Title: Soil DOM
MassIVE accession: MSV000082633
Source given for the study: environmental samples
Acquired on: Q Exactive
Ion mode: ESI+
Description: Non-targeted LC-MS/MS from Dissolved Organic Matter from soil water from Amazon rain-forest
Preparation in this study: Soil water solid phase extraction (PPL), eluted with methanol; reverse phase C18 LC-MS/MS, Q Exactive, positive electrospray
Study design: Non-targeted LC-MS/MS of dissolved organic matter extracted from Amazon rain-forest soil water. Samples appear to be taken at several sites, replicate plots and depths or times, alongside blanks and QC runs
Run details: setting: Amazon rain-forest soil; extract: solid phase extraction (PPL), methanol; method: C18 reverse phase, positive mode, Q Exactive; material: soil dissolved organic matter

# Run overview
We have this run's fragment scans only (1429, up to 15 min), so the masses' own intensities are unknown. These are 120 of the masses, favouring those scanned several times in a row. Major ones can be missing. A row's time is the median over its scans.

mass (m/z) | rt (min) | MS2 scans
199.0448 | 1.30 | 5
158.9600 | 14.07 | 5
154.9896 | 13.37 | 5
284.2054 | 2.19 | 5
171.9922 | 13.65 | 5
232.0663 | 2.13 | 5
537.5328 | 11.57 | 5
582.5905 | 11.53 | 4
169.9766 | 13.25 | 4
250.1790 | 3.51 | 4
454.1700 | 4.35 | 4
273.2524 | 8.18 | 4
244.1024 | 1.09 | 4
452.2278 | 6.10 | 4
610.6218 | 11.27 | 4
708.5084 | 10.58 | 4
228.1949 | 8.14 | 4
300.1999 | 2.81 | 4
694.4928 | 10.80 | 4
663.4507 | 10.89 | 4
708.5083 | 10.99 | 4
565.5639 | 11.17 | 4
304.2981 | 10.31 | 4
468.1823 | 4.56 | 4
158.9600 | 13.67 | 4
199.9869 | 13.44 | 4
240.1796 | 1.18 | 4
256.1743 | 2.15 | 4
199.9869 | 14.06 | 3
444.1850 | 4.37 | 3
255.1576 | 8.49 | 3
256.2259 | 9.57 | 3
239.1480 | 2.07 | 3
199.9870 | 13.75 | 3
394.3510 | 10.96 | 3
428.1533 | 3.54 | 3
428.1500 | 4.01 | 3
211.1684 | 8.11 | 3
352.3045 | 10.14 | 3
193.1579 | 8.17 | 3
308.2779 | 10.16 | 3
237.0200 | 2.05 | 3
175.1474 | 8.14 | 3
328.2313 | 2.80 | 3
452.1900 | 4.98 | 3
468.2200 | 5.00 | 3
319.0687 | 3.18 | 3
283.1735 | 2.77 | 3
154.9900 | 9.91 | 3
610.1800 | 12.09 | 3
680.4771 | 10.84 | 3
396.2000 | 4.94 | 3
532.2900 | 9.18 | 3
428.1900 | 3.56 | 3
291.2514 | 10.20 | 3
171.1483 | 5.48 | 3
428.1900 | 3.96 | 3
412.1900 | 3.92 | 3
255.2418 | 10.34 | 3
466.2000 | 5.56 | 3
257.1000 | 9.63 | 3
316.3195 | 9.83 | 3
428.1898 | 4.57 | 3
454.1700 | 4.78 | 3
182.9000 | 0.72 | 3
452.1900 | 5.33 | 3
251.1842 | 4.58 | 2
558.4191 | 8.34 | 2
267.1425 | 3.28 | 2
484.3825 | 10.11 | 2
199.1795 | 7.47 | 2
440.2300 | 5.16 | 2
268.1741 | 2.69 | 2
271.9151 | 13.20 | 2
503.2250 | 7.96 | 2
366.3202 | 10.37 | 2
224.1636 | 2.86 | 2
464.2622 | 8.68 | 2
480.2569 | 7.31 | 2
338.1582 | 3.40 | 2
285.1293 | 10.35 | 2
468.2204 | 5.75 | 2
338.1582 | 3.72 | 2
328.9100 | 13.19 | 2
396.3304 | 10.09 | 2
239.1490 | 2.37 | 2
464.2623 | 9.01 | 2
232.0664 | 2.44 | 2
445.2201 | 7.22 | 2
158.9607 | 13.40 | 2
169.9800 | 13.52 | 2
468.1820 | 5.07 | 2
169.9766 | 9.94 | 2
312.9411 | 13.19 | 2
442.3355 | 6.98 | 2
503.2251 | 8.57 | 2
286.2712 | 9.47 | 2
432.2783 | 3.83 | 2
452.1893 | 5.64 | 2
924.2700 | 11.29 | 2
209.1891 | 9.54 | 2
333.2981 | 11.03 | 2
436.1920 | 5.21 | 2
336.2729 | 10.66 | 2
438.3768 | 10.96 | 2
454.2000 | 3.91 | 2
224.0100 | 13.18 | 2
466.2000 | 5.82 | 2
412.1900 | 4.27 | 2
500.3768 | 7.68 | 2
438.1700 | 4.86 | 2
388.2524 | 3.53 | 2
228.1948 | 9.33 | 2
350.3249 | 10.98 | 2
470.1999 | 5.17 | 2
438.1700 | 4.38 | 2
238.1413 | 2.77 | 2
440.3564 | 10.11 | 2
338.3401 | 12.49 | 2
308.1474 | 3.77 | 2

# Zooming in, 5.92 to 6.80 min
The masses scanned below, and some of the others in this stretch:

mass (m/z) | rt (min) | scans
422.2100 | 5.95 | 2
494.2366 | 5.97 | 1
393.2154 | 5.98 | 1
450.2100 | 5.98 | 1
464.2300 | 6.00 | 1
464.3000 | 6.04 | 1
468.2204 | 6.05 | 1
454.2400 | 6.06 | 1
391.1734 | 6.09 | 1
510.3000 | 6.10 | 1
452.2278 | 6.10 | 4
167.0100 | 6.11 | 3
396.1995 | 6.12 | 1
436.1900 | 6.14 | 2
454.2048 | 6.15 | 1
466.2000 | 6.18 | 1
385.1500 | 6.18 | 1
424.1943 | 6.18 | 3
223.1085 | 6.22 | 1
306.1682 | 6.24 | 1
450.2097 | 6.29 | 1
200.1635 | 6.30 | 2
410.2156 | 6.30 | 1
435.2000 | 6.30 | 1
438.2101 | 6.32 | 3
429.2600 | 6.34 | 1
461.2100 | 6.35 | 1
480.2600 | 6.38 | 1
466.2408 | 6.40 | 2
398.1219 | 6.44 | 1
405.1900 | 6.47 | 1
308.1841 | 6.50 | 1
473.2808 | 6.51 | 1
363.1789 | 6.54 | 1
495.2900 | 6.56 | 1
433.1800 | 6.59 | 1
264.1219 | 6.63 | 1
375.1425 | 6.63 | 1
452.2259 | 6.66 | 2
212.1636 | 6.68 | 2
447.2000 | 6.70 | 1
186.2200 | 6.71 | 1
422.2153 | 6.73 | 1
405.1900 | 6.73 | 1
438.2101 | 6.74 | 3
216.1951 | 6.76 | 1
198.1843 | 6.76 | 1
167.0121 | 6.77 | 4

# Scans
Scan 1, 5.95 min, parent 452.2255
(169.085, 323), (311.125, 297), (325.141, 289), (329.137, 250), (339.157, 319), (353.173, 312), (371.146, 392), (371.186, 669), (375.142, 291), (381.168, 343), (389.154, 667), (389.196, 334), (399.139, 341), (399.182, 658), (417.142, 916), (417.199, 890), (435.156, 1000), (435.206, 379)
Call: The ion is C23H34NO8+. This scan alone may not settle the call.

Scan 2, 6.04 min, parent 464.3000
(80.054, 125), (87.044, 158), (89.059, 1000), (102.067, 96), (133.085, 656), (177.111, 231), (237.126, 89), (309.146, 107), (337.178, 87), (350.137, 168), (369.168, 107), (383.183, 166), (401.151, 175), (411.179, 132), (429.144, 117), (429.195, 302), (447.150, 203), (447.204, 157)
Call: By mass alone: 133.085 C6H13O3+, 89.059 C4H9O2+, 87.044 C4H7O2+. Possible markers: 133.085 (polyethylene glycol unit), 89.059 (polyethylene glycol unit). No confident formula. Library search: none.

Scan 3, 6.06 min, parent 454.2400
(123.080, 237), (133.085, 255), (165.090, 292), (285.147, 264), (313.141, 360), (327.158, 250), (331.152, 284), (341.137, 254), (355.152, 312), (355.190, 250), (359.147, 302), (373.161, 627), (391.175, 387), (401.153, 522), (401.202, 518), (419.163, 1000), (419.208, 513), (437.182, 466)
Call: The ion is C23H36NO8+.

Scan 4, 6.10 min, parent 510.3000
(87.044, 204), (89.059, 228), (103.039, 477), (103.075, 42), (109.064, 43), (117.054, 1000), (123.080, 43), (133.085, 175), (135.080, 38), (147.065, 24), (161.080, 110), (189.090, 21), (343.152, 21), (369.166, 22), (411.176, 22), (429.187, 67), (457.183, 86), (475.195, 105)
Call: By mass alone: 161.080 C7H13O4+, 133.085 C6H13O3+, 117.054 C5H9O3+, 103.039 C4H7O3+, 89.059 C4H9O2+, 87.044 C4H7O2+. Possible markers: 133.085 (polyethylene glycol unit), 89.059 (polyethylene glycol unit). No confident formula. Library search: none.

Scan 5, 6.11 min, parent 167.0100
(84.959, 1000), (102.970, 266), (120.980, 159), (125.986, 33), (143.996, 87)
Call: Likely calcium adduct ion: CaC3H8N2O2Na+. (p = 0.86)

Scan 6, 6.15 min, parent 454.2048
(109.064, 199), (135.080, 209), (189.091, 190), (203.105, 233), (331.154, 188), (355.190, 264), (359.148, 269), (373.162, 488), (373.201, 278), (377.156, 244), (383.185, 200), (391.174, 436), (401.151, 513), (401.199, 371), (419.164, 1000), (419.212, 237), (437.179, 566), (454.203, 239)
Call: C22H32NO9+; most likely C22H28O9 as [M+NH4]+. No structure assigned. This scan alone may not settle the call. (p = 0.92).
Peaks: 109.064 C7H9O+; 135.080 C9H11O+; 189.091 C12H13O2+; 203.105 C13H15O2+; 331.154 C19H23O5+; 359.148 C20H23O6+; 373.162 C21H25O6+; 391.174 C21H27O7+ (loss of CH5NO2); 437.179 C22H29O9+ (loss of NH3); 454.203 C22H32NO9+ precursor

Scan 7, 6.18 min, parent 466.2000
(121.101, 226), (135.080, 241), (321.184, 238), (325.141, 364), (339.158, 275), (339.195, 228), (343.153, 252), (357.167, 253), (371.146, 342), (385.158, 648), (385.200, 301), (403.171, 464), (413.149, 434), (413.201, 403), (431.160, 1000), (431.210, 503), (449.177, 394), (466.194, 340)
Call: By mass alone: 135.080 C9H11O+, 121.101 C9H13+. No confident formula. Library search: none.

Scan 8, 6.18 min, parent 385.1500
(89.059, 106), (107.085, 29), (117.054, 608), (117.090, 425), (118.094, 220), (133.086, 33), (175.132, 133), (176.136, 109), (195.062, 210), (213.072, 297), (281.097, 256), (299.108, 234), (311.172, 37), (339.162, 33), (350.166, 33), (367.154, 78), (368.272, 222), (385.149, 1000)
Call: By mass alone: 133.086 C6H13O3+, 117.090 C6H13O2+, 117.054 C5H9O3+, 89.059 C4H9O2+. Possible markers: 89.059 (polyethylene glycol unit). No confident formula. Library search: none.

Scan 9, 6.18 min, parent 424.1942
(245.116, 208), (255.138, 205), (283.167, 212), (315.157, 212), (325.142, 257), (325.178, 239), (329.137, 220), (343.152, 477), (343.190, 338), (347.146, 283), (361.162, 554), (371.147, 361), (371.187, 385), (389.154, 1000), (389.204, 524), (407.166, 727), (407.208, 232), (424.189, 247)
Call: C21H30NO8+; most likely C21H26O8 as [M+NH4]+. No structure assigned. (p = 0.90).
Peaks: 245.116 C15H17O3+; 255.138 C17H19O2+; 283.167 C19H23O2+; 315.157 C19H23O4+; 325.142 C20H21O4+; 329.137 C19H21O5+; 343.152 C20H23O5+; 347.146 C19H23O6+ (loss of C2H7NO2); 361.162 C20H25O6+ (loss of CH5NO2); 371.147 C21H23O6+ (loss of 2 H2O + NH3)

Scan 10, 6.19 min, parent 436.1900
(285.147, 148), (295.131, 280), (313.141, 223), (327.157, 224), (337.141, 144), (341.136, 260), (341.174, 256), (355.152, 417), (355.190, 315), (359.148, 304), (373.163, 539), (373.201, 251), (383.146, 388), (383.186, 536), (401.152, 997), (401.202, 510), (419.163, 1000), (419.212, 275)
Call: Ion formula probably C20H31NNaO8+. This ion alone may not settle the call.

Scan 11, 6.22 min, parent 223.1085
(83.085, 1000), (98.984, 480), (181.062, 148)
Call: C9H20O4P+; most likely C9H19O4P as [M+H]+. No structure assigned. (p = 0.84). Class: Organic phosphoric acids and derivatives.
Peaks: 83.085 C6H11+; 98.984 H4O4P+; 181.062 C6H14O4P+ (loss of C3H6)
Possible structures for C9H19O4P [M+H]+ (probability): CC(C)OP1(=O)OC(C)(C)C(C)(C)O1, p=49%; other, p=51%

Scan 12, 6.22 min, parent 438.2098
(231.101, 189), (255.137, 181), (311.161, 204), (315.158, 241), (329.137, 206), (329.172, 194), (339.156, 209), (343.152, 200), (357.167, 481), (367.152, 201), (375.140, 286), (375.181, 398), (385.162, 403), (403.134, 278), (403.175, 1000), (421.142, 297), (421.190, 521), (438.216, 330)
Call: C22H32NO8+; most likely C22H28O8 as [M+NH4]+. No structure assigned.

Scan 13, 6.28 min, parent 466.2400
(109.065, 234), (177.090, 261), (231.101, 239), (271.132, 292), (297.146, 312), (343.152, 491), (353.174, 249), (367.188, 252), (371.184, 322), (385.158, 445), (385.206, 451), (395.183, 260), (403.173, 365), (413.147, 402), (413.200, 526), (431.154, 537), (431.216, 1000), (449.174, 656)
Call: By mass alone: 109.065 C7H9O+. No confident formula. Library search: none.

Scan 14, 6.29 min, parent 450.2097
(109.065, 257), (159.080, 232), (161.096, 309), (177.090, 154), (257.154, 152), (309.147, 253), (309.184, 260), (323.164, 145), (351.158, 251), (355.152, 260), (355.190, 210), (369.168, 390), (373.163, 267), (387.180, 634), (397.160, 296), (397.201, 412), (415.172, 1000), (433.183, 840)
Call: Ion formula probably C23H32NO8+. (p = 0.66).
Peaks: 109.065 C7H9O+; 159.080 C11H11O+; 161.096 C11H13O+; 177.090 C11H13O2+; 309.147 C20H21O3+; 309.184 C21H25O2+; 351.158 C22H23O4+; 355.152 C21H23O5+; 355.190 C22H27O4+ (loss of CH5NO4); 369.168 C22H25O5+; 373.163 C21H25O6+ (loss of C2H7NO2); 387.180 C22H27O6+ (loss of CH5NO2); 415.172 C23H27O7+ (loss of H2O + NH3); 433.183 C23H29O8+ (loss of NH3)
Possible structures for C23H28O8 [M+NH4]+ (probability): CC1(C)OC(=O)C=CC2(C)C1CC(=O)C1(C)C2CCC2(C)C(C(=O)O)OC(=O)C3OC321, p=22%; other, p=78%

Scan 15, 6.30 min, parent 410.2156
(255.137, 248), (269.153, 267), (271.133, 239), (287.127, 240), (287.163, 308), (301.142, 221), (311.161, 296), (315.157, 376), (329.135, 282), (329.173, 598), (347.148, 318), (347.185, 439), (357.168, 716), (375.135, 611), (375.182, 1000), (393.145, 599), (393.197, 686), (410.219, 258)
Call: C21H32NO7+; most likely C21H28O7 as [M+NH4]+. No structure assigned. (p = 0.95).
Peaks: 269.153 C18H21O2+; 287.163 C18H23O3+; 301.142 C18H21O4+; 315.157 C19H23O4+; 329.173 C20H25O4+; 347.148 C19H23O6+; 347.185 C20H27O5+ (loss of CH5NO2); 357.168 C21H25O5+ (loss of 2 H2O + NH3); 410.219 C21H32NO7+ precursor

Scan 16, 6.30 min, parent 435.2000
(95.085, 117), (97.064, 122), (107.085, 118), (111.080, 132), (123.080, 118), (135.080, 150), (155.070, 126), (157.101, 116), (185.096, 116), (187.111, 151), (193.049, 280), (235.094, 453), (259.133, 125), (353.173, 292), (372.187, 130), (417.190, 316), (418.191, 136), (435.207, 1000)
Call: Neutral losses: H2O to 417.190. By mass alone: 157.101 C12H13+, 155.070 C8H11O3+, 135.080 C9H11O+, 123.080 C8H11O+, 111.080 C7H11O+, 107.085 C8H11+, 97.064 C6H9O+, 95.085 C7H11+. No confident formula. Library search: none.

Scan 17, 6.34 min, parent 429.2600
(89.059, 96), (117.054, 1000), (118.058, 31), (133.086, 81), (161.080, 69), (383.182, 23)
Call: By mass alone: 161.080 C7H13O4+, 133.086 C6H13O3+, 117.054 C5H9O3+, 89.059 C4H9O2+. Candidate ion formulas, none certain: C26H37O5+ 0.28. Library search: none.

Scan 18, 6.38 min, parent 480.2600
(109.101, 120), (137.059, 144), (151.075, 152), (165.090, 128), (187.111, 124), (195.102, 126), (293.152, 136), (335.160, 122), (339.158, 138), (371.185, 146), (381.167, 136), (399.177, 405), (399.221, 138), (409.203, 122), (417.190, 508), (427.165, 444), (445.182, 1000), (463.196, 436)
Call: By mass alone: 151.075 C9H11O2+, 109.101 C8H13+. No confident formula. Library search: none.

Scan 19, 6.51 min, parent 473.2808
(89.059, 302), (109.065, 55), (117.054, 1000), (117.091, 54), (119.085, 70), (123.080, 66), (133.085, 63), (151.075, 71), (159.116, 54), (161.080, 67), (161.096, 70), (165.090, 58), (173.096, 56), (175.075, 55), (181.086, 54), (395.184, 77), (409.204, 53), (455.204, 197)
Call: By mass alone: 161.080 C7H13O4+, 159.116 C12H15+, 133.085 C6H13O3+, 123.080 C8H11O+, 119.085 C9H11+, 117.091 C6H13O2+, 117.054 C5H9O3+, 109.065 C7H9O+, 89.059 C4H9O2+. Possible markers: 89.059 (polyethylene glycol unit). Candidate ion formulas, none certain: C27H41N2O3S+ 0.21. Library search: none.

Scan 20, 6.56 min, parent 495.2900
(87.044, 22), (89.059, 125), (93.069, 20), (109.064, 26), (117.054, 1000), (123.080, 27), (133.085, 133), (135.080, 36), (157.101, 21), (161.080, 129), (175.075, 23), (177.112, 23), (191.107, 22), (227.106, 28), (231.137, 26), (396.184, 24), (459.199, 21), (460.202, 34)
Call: By mass alone: 161.080 C7H13O4+, 133.085 C6H13O3+, 117.054 C5H9O3+, 89.059 C4H9O2+. Candidate ion formulas, none certain: C22H43N2O10+ 0.21; C25H44NaO8+ 0.15. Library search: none.

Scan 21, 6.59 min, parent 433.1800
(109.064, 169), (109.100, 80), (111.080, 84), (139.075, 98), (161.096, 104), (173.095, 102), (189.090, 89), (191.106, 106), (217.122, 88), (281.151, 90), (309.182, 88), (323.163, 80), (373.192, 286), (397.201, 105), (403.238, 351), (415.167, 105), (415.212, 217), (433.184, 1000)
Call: By mass alone: 139.075 C8H11O2+, 111.080 C7H11O+, 109.100 C8H13+, 109.064 C7H9O+. No confident formula. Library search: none.

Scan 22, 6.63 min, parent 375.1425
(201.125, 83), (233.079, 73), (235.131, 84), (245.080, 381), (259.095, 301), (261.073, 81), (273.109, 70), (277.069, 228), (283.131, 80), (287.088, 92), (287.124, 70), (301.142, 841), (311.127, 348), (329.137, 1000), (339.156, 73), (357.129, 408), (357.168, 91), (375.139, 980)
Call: Neutral losses: CH2O2 to 329.137, CH2O2 + H2O to 311.127, C2H2O3 to 301.142. No confident formula. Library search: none.

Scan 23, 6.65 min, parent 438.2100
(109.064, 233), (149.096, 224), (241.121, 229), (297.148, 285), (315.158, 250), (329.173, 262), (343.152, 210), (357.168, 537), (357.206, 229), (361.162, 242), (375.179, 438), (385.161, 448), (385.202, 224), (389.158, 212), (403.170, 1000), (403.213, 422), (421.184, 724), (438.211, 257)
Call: C22H32NO8+; most likely C22H28O8 as [M+NH4]+. No structure assigned. (p = 0.94).
Peaks: 109.064 C7H9O+; 149.096 C10H13O+; 241.121 C16H17O2+; 297.148 C19H21O3+; 315.158 C19H23O4+; 329.173 C20H25O4+; 343.152 C20H23O5+; 357.168 C21H25O5+; 361.162 C20H25O6+ (loss of C2H7NO2); 375.179 C21H27O6+ (loss of CH5NO2); 389.158 C21H25O7+; 421.184 C22H29O8+ (loss of NH3); 438.211 C22H32NO8+ precursor

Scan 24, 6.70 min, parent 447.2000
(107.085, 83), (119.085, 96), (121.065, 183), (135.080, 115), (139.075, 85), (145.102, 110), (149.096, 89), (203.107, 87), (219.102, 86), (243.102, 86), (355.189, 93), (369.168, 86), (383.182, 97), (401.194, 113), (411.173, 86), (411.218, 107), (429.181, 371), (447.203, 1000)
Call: Neutral losses: CH2O2 to 401.194. By mass alone: 149.096 C10H13O+, 139.075 C8H11O2+, 135.080 C9H11O+, 121.065 C8H9O+, 119.085 C9H11+, 107.085 C8H11+. No confident formula. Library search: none.

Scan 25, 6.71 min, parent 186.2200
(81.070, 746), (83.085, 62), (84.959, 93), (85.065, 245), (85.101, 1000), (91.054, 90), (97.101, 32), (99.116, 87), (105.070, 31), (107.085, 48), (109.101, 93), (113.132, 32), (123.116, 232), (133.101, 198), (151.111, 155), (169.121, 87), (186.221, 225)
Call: By mass alone: 99.116 C7H15+, 85.101 C6H13+. No confident formula. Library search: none.

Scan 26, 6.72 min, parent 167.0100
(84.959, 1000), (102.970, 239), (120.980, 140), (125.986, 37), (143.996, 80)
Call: Likely calcium adduct ion: CaC3H8N2O2Na+. (p = 0.86)

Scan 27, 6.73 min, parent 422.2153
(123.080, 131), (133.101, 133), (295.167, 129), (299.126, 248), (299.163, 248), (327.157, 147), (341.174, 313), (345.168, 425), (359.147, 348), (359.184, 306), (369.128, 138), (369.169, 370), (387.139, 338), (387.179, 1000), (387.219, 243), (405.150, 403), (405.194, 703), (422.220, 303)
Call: C22H32NO7+; most likely C22H28O7 as [M+NH4]+. No structure assigned. (p = 0.85).
Peaks: 123.080 C8H11O+; 133.101 C10H13+; 295.167 C20H23O2+; 299.163 C19H23O3+; 327.157 C20H23O4+; 341.174 C21H25O4+; 345.168 C20H25O5+ (loss of C2H7NO2); 359.147 C20H23O6+; 359.184 C21H27O5+ (loss of CH5NO2); 369.169 C22H25O5+ (loss of 2 H2O + NH3); 387.179 C22H27O6+ (loss of H2O + NH3); 422.220 C22H32NO7+ precursor

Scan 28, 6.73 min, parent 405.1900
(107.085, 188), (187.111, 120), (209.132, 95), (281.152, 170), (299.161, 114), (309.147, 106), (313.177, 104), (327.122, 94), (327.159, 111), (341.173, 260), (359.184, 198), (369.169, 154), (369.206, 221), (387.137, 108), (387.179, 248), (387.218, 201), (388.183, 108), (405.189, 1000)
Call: Appears at about the same time as scan 27, and together they fit one molecule, C22H28O7, as [M+NH4]+ there and [M+H]+ here. The ion is then C22H29O7+.
Peaks: 107.085 C8H11+; 187.111 C13H15O+; 209.132 C16H17+; 281.152 C19H21O2+; 309.147 C20H21O3+; 313.177 C20H25O3+ (loss of C2H4O4); 327.122 C19H19O5+; 327.159 C20H23O4+ (loss of C2H6O3); 341.173 C21H25O4+ (loss of CH2O2 + H2O); 359.184 C21H27O5+ (loss of CH2O2); 369.169 C22H25O5+ (loss of 2 H2O); 387.179 C22H27O6+ (loss of H2O); 405.189 C22H29O7+ precursor

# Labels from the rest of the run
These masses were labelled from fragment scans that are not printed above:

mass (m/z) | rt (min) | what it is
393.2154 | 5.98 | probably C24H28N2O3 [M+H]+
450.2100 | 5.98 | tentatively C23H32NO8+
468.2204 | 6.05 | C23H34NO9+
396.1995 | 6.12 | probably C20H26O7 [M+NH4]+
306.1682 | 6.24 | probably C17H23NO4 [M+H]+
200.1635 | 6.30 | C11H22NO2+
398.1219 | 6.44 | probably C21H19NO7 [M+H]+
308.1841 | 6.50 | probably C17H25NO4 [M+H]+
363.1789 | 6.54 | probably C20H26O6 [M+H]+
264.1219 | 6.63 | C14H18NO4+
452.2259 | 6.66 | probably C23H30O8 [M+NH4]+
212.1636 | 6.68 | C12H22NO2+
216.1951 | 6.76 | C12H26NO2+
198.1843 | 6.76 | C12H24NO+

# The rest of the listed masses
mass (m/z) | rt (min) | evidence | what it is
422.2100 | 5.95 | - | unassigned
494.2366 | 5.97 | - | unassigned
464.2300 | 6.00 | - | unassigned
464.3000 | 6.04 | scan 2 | unassigned
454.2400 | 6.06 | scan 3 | probably C23H36NO8+
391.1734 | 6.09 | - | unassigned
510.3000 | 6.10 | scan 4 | unassigned
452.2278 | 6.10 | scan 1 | probably C23H34NO8+
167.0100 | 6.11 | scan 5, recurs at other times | probably a calcium adduct ion (perhaps background, or a peak's tail)
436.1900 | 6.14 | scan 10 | tentatively C20H31NNaO8+
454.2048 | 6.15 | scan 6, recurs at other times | probably C22H28O9 [M+NH4]+ (perhaps background, or a peak's tail)
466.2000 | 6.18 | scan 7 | unassigned
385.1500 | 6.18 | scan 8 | unassigned
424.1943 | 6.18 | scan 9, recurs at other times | probably C21H26O8 [M+NH4]+ (perhaps background, or a peak's tail)
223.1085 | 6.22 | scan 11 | probably C9H19O4P [M+H]+
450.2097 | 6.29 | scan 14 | tentatively C23H32NO8+
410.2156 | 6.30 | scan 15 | probably C21H28O7 [M+NH4]+
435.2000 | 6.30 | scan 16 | unassigned
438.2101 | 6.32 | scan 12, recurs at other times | probably C22H28O8 [M+NH4]+ (perhaps background, or a peak's tail)
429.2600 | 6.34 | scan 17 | unassigned
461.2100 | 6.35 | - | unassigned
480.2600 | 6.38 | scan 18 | unassigned
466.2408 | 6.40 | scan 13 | unassigned
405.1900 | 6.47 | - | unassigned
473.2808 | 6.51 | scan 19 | unassigned
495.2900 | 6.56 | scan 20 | unassigned
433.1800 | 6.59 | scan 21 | unassigned
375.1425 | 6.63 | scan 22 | unassigned
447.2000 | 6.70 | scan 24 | unassigned
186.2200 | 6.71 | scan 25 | unassigned
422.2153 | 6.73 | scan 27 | probably C22H28O7 [M+NH4]+
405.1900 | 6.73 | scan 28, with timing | probably [M+H]+ of the molecule that gives 422.2153 (C22H28O7)
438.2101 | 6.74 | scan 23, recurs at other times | probably C22H28O8 [M+NH4]+ (perhaps background, or a peak's tail)
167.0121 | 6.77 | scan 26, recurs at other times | probably a calcium adduct ion (perhaps background, or a peak's tail)

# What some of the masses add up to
- At 6.73 min, 2 masses probably come from one molecule, C22H28O7: 422.2153 [M+NH4]+ and 405.1900 [M+H]+.